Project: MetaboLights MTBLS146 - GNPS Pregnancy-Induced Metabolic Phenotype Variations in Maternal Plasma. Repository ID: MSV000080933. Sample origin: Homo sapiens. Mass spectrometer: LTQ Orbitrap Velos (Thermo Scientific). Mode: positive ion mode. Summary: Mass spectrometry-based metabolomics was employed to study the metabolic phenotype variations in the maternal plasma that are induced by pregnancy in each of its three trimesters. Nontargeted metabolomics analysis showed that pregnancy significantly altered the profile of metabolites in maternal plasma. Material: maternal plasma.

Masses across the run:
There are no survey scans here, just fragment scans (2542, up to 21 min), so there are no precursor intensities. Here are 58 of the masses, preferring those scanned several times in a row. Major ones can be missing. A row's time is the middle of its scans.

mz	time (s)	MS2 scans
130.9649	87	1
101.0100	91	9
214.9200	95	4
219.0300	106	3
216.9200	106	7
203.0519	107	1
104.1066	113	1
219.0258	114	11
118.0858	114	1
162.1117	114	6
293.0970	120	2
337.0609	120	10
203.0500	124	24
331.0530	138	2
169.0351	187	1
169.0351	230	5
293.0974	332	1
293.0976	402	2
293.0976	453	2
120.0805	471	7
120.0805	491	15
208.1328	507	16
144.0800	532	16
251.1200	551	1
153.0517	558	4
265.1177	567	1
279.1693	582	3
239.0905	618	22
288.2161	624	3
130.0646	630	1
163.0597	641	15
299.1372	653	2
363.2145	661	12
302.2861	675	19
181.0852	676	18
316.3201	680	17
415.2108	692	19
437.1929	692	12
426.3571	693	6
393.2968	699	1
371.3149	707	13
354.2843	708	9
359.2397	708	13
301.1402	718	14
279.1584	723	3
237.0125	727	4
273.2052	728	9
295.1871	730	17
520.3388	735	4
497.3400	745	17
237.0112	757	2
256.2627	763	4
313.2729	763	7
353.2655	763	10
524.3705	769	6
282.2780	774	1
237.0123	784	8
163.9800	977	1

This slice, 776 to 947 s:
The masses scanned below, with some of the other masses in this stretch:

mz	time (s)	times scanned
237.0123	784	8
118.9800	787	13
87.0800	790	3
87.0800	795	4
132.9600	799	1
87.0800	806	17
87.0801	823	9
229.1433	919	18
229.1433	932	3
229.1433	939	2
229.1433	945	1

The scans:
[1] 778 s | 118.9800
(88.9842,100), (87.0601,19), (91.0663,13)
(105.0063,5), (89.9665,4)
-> Reads as inorganic or metal-containing ion. A better scan would help confirm this.

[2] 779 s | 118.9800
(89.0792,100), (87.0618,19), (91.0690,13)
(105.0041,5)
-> Reads as inorganic or metal-containing ion. A better scan would help confirm this.

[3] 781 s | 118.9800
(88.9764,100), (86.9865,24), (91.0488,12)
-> Reads as inorganic or metal-containing ion.

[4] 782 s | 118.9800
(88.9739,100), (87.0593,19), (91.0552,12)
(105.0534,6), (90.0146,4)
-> Reads as inorganic or metal-containing ion. A better scan would help confirm this.

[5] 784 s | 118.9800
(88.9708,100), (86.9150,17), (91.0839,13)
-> Reads as inorganic or metal-containing ion. A better scan would help confirm this.

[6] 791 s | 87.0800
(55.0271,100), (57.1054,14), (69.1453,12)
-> Ion formula C5H11O+; adduct and structure open. A better scan would help confirm this. Some main peaks are unassigned, so the spectrum may be mixed.

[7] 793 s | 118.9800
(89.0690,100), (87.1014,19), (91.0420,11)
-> Reads as inorganic or metal-containing ion. A better scan would help confirm this.

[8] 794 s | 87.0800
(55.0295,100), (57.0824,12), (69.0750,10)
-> Ion formula probably C5H11O+. A better scan would help confirm this. Some main peaks are unassigned, so the spectrum may be mixed.

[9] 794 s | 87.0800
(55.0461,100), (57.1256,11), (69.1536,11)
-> Ion formula C5H11O+; adduct and structure open. A better scan would help confirm this. Some main peaks are unassigned, so the spectrum may be mixed.

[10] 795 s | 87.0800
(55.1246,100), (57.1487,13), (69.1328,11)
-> Ion formula C5H11O+; adduct and structure open. A better scan would help confirm this. Some main peaks are unassigned, so the spectrum may be mixed.

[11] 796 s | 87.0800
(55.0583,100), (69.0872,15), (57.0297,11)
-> Ion formula probably C5H11O+. A better scan would help confirm this. Some main peaks are unassigned, so the spectrum may be mixed.

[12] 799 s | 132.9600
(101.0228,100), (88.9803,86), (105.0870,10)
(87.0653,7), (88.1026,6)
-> Reads as inorganic or metal-containing ion. A better scan would help confirm this.

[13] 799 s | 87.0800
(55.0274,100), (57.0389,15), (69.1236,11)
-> Ion formula probably C5H11O+. A better scan would help confirm this. Some main peaks are unassigned, so the spectrum may be mixed.

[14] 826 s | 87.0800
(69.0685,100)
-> Ion formula C5H11O+; adduct and structure open.
Ranked candidates for C5H10O [M+H]+: Cyclopentanol, OC1CCCC1: 16% | 2-methyl-3-buten-2-ol, C=CC(C)(C)O: 6% | 2,3-dimethyloxetane, CC1COC1C: 4% | something else: 74%
Fragment ions: 69.0685 C5H9+ loss of H2O

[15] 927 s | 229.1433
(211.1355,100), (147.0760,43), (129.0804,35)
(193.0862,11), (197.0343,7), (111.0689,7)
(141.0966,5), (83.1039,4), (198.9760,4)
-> Ion formula probably C12H21O4+. A better scan would help confirm this.

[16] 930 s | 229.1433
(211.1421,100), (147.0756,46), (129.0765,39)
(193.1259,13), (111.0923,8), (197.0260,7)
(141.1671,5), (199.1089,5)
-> Ion formula probably C12H21O4+. A better scan would help confirm this. Some main peaks are unassigned, so the spectrum may be mixed.

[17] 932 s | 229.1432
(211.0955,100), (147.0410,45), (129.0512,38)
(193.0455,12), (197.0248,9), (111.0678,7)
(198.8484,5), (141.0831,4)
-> Ion formula probably C12H21O4+. A better scan would help confirm this. Some main peaks are unassigned, so the spectrum may be mixed.

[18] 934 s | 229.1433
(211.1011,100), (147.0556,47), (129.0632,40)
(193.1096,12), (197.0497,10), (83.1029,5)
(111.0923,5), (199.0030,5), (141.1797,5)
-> Ion formula C12H21O4+; adduct and structure open. A better scan would help confirm this. Some main peaks are unassigned, so the spectrum may be mixed.

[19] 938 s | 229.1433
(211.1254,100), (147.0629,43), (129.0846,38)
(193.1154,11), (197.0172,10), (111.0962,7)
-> Ion formula probably C12H21O4+. A better scan would help confirm this. Some main peaks are unassigned, so the spectrum may be mixed.

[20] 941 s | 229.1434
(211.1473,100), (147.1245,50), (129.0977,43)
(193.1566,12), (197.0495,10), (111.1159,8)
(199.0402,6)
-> Ion formula probably C12H21O4+. A better scan would help confirm this. Some main peaks are unassigned, so the spectrum may be mixed.

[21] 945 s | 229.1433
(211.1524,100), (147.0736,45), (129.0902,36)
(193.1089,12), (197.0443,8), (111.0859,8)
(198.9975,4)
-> Ion formula probably C12H21O4+. A better scan would help confirm this. Some main peaks are unassigned, so the spectrum may be mixed.

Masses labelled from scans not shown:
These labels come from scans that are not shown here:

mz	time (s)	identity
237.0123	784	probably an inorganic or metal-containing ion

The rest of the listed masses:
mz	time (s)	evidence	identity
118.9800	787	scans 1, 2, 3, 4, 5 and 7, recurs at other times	probably an inorganic or metal-containing ion (perhaps background, or a peak's tail)
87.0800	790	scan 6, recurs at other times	probably C5H11O+ (the spectrum may be mixed) (perhaps background, or a peak's tail)
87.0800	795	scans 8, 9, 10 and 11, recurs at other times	tentatively C5H11O+ (the spectrum may be mixed) (perhaps background, or a peak's tail)
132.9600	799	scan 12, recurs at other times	probably an inorganic or metal-containing ion (perhaps background, or a peak's tail)
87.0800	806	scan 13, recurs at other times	tentatively C5H11O+ (the spectrum may be mixed) (perhaps background, or a peak's tail)
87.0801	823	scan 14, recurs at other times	C5H11O+ (perhaps background, or a peak's tail)
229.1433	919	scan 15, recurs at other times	tentatively C12H21O4+ (perhaps background, or a peak's tail)
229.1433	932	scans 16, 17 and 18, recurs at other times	tentatively C12H21O4+ (the spectrum may be mixed) (perhaps background, or a peak's tail)
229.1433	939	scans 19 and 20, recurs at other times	tentatively C12H21O4+ (the spectrum may be mixed) (perhaps background, or a peak's tail)
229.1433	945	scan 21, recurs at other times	tentatively C12H21O4+ (the spectrum may be mixed) (perhaps background, or a peak's tail)